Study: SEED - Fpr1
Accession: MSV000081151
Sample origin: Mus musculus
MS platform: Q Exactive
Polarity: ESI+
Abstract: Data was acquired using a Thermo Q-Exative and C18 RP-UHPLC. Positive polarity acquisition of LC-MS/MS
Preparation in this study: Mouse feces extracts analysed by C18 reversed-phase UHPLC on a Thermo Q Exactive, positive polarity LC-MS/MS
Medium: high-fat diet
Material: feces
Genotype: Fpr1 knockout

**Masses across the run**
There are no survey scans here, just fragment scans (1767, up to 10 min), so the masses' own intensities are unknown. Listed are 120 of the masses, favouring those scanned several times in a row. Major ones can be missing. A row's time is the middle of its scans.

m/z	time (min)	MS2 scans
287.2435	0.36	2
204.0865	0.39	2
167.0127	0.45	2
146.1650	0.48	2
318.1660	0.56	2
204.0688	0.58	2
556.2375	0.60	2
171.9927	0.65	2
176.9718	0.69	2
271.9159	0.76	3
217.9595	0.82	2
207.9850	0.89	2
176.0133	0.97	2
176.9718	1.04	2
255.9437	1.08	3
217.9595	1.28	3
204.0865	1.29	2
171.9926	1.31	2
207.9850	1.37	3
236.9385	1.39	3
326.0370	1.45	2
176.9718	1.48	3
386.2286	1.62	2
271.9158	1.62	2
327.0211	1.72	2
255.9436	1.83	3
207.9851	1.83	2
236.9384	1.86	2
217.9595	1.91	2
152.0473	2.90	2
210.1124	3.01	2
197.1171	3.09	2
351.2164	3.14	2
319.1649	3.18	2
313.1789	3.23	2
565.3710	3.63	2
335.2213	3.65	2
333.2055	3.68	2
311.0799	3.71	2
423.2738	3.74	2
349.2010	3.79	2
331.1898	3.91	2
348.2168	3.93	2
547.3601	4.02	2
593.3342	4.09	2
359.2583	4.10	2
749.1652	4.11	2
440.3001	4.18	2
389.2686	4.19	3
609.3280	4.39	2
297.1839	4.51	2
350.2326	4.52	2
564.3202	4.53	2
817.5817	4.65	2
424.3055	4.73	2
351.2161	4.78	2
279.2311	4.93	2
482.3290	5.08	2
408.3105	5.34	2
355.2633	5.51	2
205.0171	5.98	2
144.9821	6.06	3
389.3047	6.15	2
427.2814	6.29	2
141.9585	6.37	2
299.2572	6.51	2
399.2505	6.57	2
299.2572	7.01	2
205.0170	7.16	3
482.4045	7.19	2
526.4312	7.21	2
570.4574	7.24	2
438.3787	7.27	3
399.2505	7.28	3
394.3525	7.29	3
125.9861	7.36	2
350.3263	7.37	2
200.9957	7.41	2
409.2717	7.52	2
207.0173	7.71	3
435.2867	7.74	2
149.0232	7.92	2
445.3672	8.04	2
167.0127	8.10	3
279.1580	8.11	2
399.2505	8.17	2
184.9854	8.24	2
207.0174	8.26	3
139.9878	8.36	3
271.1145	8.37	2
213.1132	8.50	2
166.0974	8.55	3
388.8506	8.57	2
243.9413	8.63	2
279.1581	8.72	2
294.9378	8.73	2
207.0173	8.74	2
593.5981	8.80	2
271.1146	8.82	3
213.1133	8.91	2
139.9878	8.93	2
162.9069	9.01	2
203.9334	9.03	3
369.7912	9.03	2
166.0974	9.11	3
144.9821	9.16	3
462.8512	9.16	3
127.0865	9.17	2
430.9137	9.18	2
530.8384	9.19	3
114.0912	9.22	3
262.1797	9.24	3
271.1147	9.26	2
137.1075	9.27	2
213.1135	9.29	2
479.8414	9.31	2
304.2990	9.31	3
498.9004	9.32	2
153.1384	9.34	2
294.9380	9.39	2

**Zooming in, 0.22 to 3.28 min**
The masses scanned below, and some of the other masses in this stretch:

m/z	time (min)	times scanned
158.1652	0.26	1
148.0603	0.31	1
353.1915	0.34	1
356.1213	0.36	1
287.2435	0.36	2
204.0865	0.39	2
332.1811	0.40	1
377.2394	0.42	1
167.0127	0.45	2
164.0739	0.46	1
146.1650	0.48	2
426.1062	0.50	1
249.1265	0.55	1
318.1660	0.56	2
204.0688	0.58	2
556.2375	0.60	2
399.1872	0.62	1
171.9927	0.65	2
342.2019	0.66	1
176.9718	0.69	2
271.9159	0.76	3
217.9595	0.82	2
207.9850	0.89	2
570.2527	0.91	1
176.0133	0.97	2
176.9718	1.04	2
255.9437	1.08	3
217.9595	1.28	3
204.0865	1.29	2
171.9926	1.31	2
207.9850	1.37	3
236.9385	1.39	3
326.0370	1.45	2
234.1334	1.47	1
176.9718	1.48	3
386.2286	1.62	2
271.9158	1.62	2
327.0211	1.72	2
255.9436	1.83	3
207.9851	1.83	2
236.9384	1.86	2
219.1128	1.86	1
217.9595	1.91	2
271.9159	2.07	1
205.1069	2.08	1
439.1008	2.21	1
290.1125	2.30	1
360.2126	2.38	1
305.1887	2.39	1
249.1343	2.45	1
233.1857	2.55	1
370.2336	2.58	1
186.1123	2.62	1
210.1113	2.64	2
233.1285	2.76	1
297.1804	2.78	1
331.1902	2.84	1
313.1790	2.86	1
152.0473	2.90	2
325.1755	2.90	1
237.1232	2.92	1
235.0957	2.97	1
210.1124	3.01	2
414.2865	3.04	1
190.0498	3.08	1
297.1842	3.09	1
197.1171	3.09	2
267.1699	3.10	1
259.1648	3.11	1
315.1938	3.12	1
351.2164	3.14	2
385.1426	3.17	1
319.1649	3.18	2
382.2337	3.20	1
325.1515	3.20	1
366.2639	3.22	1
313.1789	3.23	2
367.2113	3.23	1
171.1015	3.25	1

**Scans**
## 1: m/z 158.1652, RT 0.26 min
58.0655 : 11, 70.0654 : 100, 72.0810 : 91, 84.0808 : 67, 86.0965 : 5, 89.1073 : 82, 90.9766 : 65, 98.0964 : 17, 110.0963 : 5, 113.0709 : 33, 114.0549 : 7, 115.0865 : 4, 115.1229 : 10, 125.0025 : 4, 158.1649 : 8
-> Ion C8H20N3+, likely [M+H]+ of C8H19N3; structure open. Likely class: Organonitrogen compounds.
Chance of each structure for C8H19N3 [M+H]+: NCC=CCNCCCCN (in silico): 15%; CNCCCNCC=CCN (in silico): 3%; something else: 82%
Peaks: 58.0655: C3H8N+ (C5H12N2 lost); 70.0654: C4H8N+ (C4H12N2 lost); 72.0810: C4H10N+ (C4H10N2 lost); 84.0808: C5H10N+ (C3H10N2 lost); 86.0965: C5H12N+ (C3H8N2 lost); 89.1073: C4H13N2+ (C4H7N lost); 98.0964: C6H12N+ (C2H8N2 lost); 115.1229: C6H15N2+ (C2H5N lost); 158.1649: precursor

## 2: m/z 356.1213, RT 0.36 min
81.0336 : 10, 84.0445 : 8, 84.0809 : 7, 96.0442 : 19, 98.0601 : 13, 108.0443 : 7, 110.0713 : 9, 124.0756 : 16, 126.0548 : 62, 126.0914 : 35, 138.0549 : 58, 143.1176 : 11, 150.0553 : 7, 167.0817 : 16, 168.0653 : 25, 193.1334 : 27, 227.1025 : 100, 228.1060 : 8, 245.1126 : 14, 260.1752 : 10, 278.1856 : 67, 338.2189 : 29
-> By mass alone: 168.0653 C8H10NO3+, 167.0817 C8H11N2O2+, 143.1176 C7H15N2O+, 138.0549 C7H8NO2+, 126.0914 C7H12NO+, 126.0548 C6H8NO2+, 124.0756 C7H10NO+, 110.0713 C5H8N3+, 108.0443 C6H6NO+, 98.0601 C5H8NO+, 96.0442 C5H6NO+, 84.0809 C5H10N+, 84.0445 C4H6NO+, 81.0336 C5H5O+. Formula: undetermined. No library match.

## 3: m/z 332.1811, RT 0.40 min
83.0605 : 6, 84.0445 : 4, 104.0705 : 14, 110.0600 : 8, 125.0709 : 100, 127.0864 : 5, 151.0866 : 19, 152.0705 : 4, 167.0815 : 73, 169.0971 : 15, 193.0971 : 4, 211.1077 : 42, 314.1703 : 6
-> Ion C14H26N3O6+, likely [M+H]+ of C14H25N3O6; structure open.
Peaks: 83.0605: C4H7N2+; 84.0445: C4H6NO+; 104.0705: C4H10NO2+; 110.0600: C6H8NO+; 125.0709: C6H9N2O+; 127.0864: C6H11N2O+; 151.0866: C8H11N2O+ (C6H15NO5 lost); 152.0705: C8H10NO2+ (C6H16N2O4 lost); 167.0815: C8H11N2O2+ (C6H15NO4 lost); 169.0971: C8H13N2O2+ (C6H13NO4 lost); 211.1077: C10H15N2O3+ (C4H11NO3 lost); 314.1703: C14H24N3O5+ (H2O lost)

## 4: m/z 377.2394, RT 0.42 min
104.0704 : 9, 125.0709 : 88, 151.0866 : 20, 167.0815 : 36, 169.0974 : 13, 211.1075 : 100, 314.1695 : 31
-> By mass alone: 169.0974 C8H13N2O2+, 167.0815 C8H11N2O2+, 151.0866 C8H11N2O+, 125.0709 C6H9N2O+, 104.0704 C4H10NO2+. Ranked ion formulas (unconfirmed): C16H33N4O6+, score 0.09. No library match.

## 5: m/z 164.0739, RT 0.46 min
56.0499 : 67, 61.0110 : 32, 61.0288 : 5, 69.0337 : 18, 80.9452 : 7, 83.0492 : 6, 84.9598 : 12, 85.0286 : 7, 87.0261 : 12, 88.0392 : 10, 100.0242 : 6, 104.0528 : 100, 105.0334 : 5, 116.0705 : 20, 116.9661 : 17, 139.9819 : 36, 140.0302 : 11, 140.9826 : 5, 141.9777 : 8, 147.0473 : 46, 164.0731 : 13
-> Composition C6H14NO2S+; not identified further. Likely class: Carboxylic acids and derivatives.
Peaks: 56.0499: C3H6N+ (C3H8O2S lost); 61.0110: C2H5S+ (C4H9NO2 lost); 61.0288: C2H5O2+ (C4H9NS lost); 69.0337: C4H5O+; 83.0492: C5H7O+; 85.0286: C4H5O2+; 87.0261: C4H7S+ (C2H7NO2 lost); 88.0392: C3H6NO2+ (C3H8S lost); 104.0528: C4H10NS+ (C2H4O2 lost); 116.0705: C5H10NO2+ (CH4S lost); 147.0473: C6H11O2S+ (NH3 lost); 164.0731: precursor

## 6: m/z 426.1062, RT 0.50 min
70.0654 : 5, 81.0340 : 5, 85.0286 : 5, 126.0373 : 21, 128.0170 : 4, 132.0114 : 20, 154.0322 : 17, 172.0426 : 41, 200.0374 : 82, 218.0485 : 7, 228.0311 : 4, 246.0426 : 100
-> Ion formula probably C15H24NO11S+.
Peaks: 70.0654: C4H8N+; 81.0340: C5H5O+; 85.0286: C4H5O2+; 126.0373: C6H8NS+; 128.0170: C5H6NOS+; 132.0114: C4H6NO2S+; 154.0322: C7H8NOS+; 172.0426: C7H10NO2S+; 200.0374: C8H10NO3S+; 218.0485: C8H12NO4S+; 246.0426: C9H12NO5S+ (C6H12O6 lost)

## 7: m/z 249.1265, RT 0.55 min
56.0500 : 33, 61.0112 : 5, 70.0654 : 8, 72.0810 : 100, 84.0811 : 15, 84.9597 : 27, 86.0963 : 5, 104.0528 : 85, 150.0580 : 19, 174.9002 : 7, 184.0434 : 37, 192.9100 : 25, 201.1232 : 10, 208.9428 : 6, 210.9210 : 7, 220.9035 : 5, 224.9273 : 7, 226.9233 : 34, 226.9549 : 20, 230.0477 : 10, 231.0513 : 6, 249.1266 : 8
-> Ion C10H21N2O3S+, likely [M+H]+ of C10H20N2O3S; structure open. Likely class: Carboxylic acids and derivatives.
Peaks: 56.0500: C3H6N+ (C7H15NO3S lost); 61.0112: C2H5S+ (C8H16N2O3 lost); 70.0654: C4H8N+ (C6H13NO3S lost); 72.0810: C4H10N+ (C6H11NO3S lost); 84.0811: C5H10N+ (C5H11NO3S lost); 86.0963: C5H12N+ (C5H9NO3S lost); 104.0528: C4H10NS+ (C6H11NO3 lost); 150.0580: C5H12NO2S+ (C5H9NO lost); 201.1232: C9H17N2O3+ (CH4S lost); 249.1266: precursor

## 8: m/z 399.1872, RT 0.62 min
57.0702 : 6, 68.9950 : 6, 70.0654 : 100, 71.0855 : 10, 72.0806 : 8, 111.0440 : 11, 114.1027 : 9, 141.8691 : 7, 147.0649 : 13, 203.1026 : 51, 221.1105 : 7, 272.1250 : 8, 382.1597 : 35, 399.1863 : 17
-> Composition C17H27N4O7+; not identified further.
Peaks: 57.0702: C4H9+; 70.0654: C4H8N+; 71.0855: C5H11+; 72.0806: C4H10N+; 111.0440: C6H7O2+; 114.1027: C5H12N3+; 147.0649: C6H11O4+; 203.1026: C8H15N2O4+ (C9H12N2O3 lost); 272.1250: C11H18N3O5+ (C6H9NO2 lost); 382.1597: C17H24N3O7+ (NH3 lost); 399.1863: precursor

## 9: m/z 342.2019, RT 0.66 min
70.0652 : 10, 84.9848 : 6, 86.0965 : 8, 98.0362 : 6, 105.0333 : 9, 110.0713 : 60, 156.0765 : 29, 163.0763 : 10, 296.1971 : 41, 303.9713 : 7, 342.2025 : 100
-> Ion formula probably C16H28N3O5+. This ion alone may not settle the call.
Peaks: 70.0652: C4H8N+; 86.0965: C5H12N+; 105.0333: C7H5O+; 110.0713: C5H8N3+; 156.0765: C6H10N3O2+ (C10H18O3 lost); 163.0763: C10H11O2+ (C6H17N3O3 lost); 296.1971: C15H26N3O3+ (CH2O2 lost); 342.2025: precursor

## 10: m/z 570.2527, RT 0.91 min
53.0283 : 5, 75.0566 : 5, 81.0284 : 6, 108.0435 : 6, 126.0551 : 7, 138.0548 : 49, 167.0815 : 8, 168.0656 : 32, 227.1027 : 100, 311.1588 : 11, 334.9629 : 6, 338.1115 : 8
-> By mass alone: 168.0656 C8H10NO3+, 167.0815 C8H11N2O2+, 138.0548 C7H8NO2+, 126.0551 C6H8NO2+. Formula: undetermined. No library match.

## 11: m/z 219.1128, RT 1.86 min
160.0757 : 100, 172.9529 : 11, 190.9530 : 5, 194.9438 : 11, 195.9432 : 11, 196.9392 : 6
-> [M+H]+ of C12H14N2O2; a weak lead is N-Acetylserotonin, CC(=O)NCCc1c[nH]c2ccc(O)cc12 or something close to it. Likely class: Indoles and derivatives.
Chance of each structure for C12H14N2O2 [M+H]+: N-Acetylserotonin, CC(=O)NCCc1c[nH]c2ccc(O)cc12: 25%; something else: 75%
Peaks: 160.0757: C10H10NO+ (C2H5NO lost)

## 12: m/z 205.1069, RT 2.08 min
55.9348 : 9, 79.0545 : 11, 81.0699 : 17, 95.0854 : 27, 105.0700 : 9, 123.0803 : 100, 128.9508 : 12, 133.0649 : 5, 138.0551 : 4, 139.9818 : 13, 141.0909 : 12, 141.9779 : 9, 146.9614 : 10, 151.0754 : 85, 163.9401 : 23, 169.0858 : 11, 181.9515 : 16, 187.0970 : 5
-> Ion C9H17O5+, likely [M+H]+ of C9H16O5; structure open.
Chance of each structure for C9H16O5 [M+H]+: 4-hydroxynonanedioic acid, O=C(O)CCCCC(O)CCC(=O)O: 7%; 3-hydroxynonanedioic acid, O=C(O)CCCCCC(O)CC(=O)O (in silico): 4%; something else: 89%
Peaks: 79.0545: C6H7+; 81.0699: C6H9+ (C3H8O5 lost); 95.0854: C7H11+ (C2H6O5 lost); 105.0700: C8H9+; 123.0803: C8H11O+; 133.0649: C9H9O+; 141.0909: C8H13O2+ (CH2O2 + H2O lost); 151.0754: C9H11O2+ (3 H2O lost); 169.0858: C9H13O3+ (2 H2O lost); 187.0970: C9H15O4+ (H2O lost)

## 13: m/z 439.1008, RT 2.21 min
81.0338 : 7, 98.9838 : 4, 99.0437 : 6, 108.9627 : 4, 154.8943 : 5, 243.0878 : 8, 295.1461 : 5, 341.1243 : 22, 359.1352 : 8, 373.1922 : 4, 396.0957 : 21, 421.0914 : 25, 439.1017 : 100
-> Ion C17H20N4O8P+, likely [M+H]+ of C17H19N4O8P; structure open. Likely class: Pteridines and derivatives.
Chance of each structure: Cc1cc2nc3c(O)nc(=O)nc-3n(CC(O)C(O)C3COP(=O)(O)O3)c2cc1C as [M+H]+: 14%; flavin mononucleotide, Cc1cc2nc3c(O)nc(=O)nc-3n(CC(O)C(O)C(O)COP(=O)(O)O)c2cc1C as [M+H-H2O]+: 4%; Cc1cc2nc3c(=O)[nH]c(=O)nc-3n(CC(O)C3OP(=O)(O)OCC3O)c2cc1C as [M+H]+ (in silico): 3%; something else: 79%
Peaks: 81.0338: C5H5O+; 98.9838: H4O4P+; 99.0437: C5H7O2+; 243.0878: C12H11N4O2+ (C5H9O6P lost); 341.1243: C17H17N4O4+ (H3PO4 lost); 359.1352: C17H19N4O5+ (HPO3 lost); 396.0957: C16H19N3O7P+ (HNCO lost); 421.0914: C17H18N4O7P+ (H2O lost); 439.1017: precursor

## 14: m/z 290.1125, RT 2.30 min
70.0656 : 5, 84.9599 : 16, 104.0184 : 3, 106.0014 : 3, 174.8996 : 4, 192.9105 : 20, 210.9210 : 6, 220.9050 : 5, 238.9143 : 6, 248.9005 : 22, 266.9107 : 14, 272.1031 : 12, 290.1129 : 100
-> Precursor loses H2O to 272.1031. By mass alone: 70.0656 C4H8N+. Possible markers: 70.0656 (proline immonium). Formula: undetermined. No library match.

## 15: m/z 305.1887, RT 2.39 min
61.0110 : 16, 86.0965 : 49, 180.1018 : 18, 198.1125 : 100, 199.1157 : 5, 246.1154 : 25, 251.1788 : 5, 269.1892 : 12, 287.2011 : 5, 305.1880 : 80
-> Precursor loses C3H9N to 246.1154. By mass alone: 86.0965 C5H12N+. Possible markers: 86.0965 (leucine or isoleucine immonium). Ranked ion formulas (unconfirmed): C14H29N2O3S+, score 0.10. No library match.

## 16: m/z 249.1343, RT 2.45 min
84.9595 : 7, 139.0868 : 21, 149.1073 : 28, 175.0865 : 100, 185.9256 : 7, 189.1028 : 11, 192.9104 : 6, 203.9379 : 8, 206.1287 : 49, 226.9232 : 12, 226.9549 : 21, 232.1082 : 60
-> Ion formula probably C12H17N4O2+.
Peaks: 139.0868: C7H11N2O+ (C5H6N2O lost); 149.1073: C9H13N2+ (C3H4N2O2 lost); 175.0865: C10H11N2O+ (C2H6N2O lost); 189.1028: C11H13N2O+ (CH4N2O lost); 206.1287: C11H16N3O+ (HNCO lost); 232.1082: C12H14N3O2+ (NH3 lost)

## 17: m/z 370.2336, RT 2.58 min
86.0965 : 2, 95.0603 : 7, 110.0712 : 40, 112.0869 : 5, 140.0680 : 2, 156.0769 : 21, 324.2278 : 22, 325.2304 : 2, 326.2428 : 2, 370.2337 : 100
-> Ion formula probably C18H32N3O5+. Likely class: Carboxylic acids and derivatives.
Peaks: 86.0965: C5H12N+; 95.0603: C5H7N2+; 110.0712: C5H8N3+; 112.0869: C5H10N3+; 156.0769: C6H10N3O2+; 324.2278: C17H30N3O3+ (CH2O2 lost); 326.2428: C17H32N3O3+ (CO2 lost); 370.2337: precursor

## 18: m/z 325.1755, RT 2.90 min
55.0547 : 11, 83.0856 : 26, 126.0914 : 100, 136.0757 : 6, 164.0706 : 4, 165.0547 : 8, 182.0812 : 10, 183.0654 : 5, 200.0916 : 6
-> Ion formula probably C16H25N2O5+.
Peaks: 55.0547: C4H7+; 83.0856: C6H11+; 126.0914: C7H12NO+ (C9H13NO4 lost); 136.0757: C8H10NO+ (C8H15NO4 lost); 164.0706: C9H10NO2+ (C7H15NO3 lost); 165.0547: C9H9O3+ (C7H16N2O2 lost); 182.0812: C9H12NO3+ (C7H13NO2 lost); 183.0654: C9H11O4+ (C7H14N2O lost); 200.0916: C9H14NO4+ (C7H11NO lost)

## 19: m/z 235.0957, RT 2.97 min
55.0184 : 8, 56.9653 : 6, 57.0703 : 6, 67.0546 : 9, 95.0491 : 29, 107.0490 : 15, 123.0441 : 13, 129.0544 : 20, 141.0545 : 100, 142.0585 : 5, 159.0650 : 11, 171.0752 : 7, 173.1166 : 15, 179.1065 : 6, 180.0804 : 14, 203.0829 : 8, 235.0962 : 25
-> Ion C13H15O4+, likely [M+H]+ of C13H14O4; structure open.
Peaks: 55.0184: C3H3O+ (C10H12O3 lost); 57.0703: C4H9+ (C9H6O4 lost); 67.0546: C5H7+ (C8H8O4 lost); 95.0491: C6H7O+ (C7H8O3 lost); 107.0490: C7H7O+ (C6H8O3 lost); 123.0441: C7H7O2+ (C6H8O2 lost); 129.0544: C6H9O3+ (C7H6O lost); 141.0545: C7H9O3+ (C6H6O lost); 159.0650: C7H11O4+ (C6H4 lost); 179.1065: C11H15O2+ (C2O2 lost); 235.0962: precursor

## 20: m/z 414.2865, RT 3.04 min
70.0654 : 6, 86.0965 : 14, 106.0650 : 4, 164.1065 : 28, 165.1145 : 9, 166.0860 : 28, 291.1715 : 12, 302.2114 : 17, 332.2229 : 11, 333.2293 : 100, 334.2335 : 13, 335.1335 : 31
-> By mass alone: 86.0965 C5H12N+, 70.0654 C4H8N+. Formula: undetermined. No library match.

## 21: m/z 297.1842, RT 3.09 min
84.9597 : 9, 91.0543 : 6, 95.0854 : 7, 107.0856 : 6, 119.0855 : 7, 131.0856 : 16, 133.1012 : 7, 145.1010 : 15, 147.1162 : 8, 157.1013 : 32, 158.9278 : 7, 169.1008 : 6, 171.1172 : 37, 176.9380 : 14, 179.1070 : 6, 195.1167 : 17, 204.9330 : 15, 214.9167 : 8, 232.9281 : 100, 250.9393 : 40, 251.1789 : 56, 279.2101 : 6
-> Composition C20H25O2+; not identified further.
Peaks: 91.0543: C7H7+; 95.0854: C7H11+; 107.0856: C8H11+ (C12H14O2 lost); 119.0855: C9H11+ (C11H14O2 lost); 131.0856: C10H11+ (C10H14O2 lost); 133.1012: C10H13+ (C10H12O2 lost); 145.1010: C11H13+ (C9H12O2 lost); 147.1162: C11H15+ (C9H10O2 lost); 157.1013: C12H13+ (C8H12O2 lost); 169.1008: C13H13+ (C7H12O2 lost); 171.1172: C13H15+ (C7H10O2 lost); 179.1070: C11H15O2+ (C9H10 lost); 195.1167: C15H15+ (C5H10O2 lost); 251.1789: C19H23+ (CH2O2 lost)

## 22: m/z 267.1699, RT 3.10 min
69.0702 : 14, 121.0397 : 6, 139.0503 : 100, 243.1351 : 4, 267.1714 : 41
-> Ion formula probably C14H23N2O3+.
Peaks: 69.0702: C5H9+ (C9H14N2O3 lost); 121.0397: C6H5N2O+ (C8H18O2 lost); 139.0503: C6H7N2O2+ (C8H16O lost); 267.1714: precursor

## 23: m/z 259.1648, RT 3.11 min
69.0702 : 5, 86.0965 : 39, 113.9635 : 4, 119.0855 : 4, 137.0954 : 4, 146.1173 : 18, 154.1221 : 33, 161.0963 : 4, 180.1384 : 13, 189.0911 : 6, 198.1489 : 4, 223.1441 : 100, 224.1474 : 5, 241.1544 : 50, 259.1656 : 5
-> Composition C12H23N2O4+; not identified further.
Peaks: 69.0702: C5H9+ (C7H14N2O4 lost); 86.0965: C5H12N+ (C7H11NO4 lost); 119.0855: C9H11+; 137.0954: C9H13O+ (C3H10N2O3 lost); 146.1173: C7H16NO2+ (C5H7NO2 lost); 154.1221: C9H16NO+ (C3H7NO3 lost); 161.0963: C11H13O+; 180.1384: C11H18NO+ (CH5NO3 lost); 198.1489: C11H20NO2+ (CH3NO2 lost); 223.1441: C12H19N2O2+ (2 H2O lost); 241.1544: C12H21N2O3+ (H2O lost); 259.1656: precursor

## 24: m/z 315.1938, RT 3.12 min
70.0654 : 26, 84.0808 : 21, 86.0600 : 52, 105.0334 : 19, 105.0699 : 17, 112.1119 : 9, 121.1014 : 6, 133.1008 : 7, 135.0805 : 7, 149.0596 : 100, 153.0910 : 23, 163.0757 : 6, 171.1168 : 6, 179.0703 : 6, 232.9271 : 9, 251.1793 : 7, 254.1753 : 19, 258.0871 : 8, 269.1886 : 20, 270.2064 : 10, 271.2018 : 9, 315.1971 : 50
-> Precursor loses CH2O2 to 269.1886. By mass alone: 171.1168 C13H15+, 135.0805 C9H11O+, 133.1008 C10H13+, 121.1014 C9H13+, 112.1119 C7H14N+, 105.0699 C8H9+, 86.0600 C4H8NO+, 84.0808 C5H10N+, 70.0654 C4H8N+. Possible markers: 84.0808 (lysine or pipecolate immonium), 70.0654 (proline immonium). Formula: undetermined. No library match.

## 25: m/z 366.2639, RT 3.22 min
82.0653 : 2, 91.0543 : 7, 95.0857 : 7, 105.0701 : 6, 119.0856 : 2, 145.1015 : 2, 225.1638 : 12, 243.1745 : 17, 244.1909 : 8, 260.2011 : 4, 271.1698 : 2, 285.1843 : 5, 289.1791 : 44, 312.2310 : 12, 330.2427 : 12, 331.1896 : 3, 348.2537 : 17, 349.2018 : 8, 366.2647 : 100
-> Ion C21H36NO4+, likely [M+H]+ of C21H35NO4; structure open.
Peaks: 82.0653: C5H8N+; 91.0543: C7H7+; 95.0857: C7H11+; 105.0701: C8H9+; 119.0856: C9H11+; 145.1015: C11H13+; 244.1909: C13H26NO3+ (C8H10O lost); 260.2011: C17H26NO+ (C4H10O3 lost); 271.1698: C18H23O2+; 285.1843: C19H25O2+; 289.1791: C18H25O3+; 312.2310: C21H30NO+ (3 H2O lost); 330.2427: C21H32NO2+ (2 H2O lost); 348.2537: C21H34NO3+ (H2O lost); 366.2647: precursor

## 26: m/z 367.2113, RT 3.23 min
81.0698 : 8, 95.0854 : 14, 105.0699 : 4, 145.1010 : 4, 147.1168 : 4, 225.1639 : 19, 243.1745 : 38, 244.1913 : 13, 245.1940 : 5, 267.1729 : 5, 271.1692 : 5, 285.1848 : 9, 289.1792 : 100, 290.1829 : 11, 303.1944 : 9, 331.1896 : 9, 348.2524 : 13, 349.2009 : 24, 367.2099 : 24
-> Composition C20H31O6+; not identified further.
Peaks: 81.0698: C6H9+; 95.0854: C7H11+; 105.0699: C8H9+; 145.1010: C11H13+; 147.1168: C11H15+; 225.1639: C17H21+; 243.1745: C17H23O+ (C3H8O5 lost); 271.1692: C18H23O2+; 285.1848: C19H25O2+; 289.1792: C18H25O3+ (C2H6O3 lost); 303.1944: C19H27O3+ (CH2O2 + H2O lost); 331.1896: C20H27O4+ (2 H2O lost); 349.2009: C20H29O5+ (H2O lost); 367.2099: precursor

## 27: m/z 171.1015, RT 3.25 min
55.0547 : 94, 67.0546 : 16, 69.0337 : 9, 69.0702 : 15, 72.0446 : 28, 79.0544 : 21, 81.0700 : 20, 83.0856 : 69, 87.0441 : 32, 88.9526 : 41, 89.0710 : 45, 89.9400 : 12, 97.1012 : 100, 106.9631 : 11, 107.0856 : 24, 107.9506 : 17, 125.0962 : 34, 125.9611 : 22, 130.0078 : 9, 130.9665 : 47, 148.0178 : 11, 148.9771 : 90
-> Composition C9H15O3+; not identified further. Likely class: Lactones.
Peaks: 55.0547: C4H7+ (C5H8O3 lost); 67.0546: C5H7+ (C4H8O3 lost); 69.0337: C4H5O+ (C5H10O2 lost); 69.0702: C5H9+ (C4H6O3 lost); 79.0544: C6H7+ (C3H8O3 lost); 81.0700: C6H9+ (C3H6O3 lost); 83.0856: C6H11+ (C3H4O3 lost); 87.0441: C4H7O2+ (C5H8O lost); 97.1012: C7H13+ (C2H2O3 lost); 107.0856: C8H11+ (CH2O2 + H2O lost); 125.0962: C8H13O+ (CH2O2 lost)

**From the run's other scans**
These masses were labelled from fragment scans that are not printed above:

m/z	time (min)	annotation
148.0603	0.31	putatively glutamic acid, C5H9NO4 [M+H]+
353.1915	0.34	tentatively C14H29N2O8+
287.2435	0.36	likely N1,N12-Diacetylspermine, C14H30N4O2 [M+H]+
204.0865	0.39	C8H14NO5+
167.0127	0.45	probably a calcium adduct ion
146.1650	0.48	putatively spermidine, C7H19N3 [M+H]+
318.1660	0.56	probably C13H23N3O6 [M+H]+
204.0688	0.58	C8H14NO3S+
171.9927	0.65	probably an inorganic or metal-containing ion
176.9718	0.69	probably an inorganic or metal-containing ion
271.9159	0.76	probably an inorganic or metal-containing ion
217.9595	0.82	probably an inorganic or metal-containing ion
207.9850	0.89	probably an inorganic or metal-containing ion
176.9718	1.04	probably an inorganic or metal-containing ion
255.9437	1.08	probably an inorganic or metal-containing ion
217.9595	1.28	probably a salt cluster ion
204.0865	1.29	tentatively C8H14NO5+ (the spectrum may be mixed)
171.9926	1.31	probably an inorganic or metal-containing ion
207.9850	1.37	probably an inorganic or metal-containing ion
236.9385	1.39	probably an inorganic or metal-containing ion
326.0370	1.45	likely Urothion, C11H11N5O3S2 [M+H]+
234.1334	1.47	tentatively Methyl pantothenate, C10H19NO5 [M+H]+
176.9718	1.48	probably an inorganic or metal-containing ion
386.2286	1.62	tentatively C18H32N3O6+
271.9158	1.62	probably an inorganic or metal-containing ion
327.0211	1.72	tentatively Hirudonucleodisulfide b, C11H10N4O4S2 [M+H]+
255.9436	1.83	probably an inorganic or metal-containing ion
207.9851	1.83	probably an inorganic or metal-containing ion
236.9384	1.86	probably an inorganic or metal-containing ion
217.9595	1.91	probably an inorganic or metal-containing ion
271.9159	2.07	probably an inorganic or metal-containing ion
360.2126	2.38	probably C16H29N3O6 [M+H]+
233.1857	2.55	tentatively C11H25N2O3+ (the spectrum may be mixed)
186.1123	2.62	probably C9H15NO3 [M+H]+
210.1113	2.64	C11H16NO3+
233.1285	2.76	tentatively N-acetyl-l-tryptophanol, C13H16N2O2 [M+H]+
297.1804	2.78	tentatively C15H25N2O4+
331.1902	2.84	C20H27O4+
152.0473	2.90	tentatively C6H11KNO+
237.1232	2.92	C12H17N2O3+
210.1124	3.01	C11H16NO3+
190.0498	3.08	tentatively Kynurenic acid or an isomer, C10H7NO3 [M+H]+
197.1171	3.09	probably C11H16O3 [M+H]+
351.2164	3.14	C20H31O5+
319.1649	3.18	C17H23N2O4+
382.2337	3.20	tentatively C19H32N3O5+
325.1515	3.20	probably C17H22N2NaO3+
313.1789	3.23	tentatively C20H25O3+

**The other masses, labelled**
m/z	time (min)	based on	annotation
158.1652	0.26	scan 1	probably C8H19N3 [M+H]+
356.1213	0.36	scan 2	no label
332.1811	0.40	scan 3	probably C14H25N3O6 [M+H]+
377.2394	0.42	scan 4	no label
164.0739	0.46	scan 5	C6H14NO2S+
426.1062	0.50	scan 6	tentatively C15H24NO11S+
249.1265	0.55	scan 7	probably C10H20N2O3S [M+H]+
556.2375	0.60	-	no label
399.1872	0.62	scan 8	C17H27N4O7+
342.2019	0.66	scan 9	tentatively C16H28N3O5+
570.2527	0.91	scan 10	no label
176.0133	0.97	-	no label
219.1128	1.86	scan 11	tentatively N-Acetylserotonin or an isomer, C12H14N2O2 [M+H]+
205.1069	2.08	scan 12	probably C9H16O5 [M+H]+
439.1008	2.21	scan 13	probably C17H19N4O8P [M+H]+
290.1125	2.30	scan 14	no label
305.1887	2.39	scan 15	no label
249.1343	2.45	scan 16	tentatively C12H17N4O2+
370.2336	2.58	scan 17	tentatively C18H32N3O5+
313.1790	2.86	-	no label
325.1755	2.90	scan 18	tentatively C16H25N2O5+
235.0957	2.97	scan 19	probably C13H14O4 [M+H]+
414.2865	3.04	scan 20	no label
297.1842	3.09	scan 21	C20H25O2+
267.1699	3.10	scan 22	tentatively C14H23N2O3+
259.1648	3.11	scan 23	C12H23N2O4+
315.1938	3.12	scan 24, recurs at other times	no label (perhaps background, or a peak's tail)
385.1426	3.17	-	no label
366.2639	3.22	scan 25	probably C21H35NO4 [M+H]+
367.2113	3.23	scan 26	C20H31O6+
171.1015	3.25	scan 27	C9H15O3+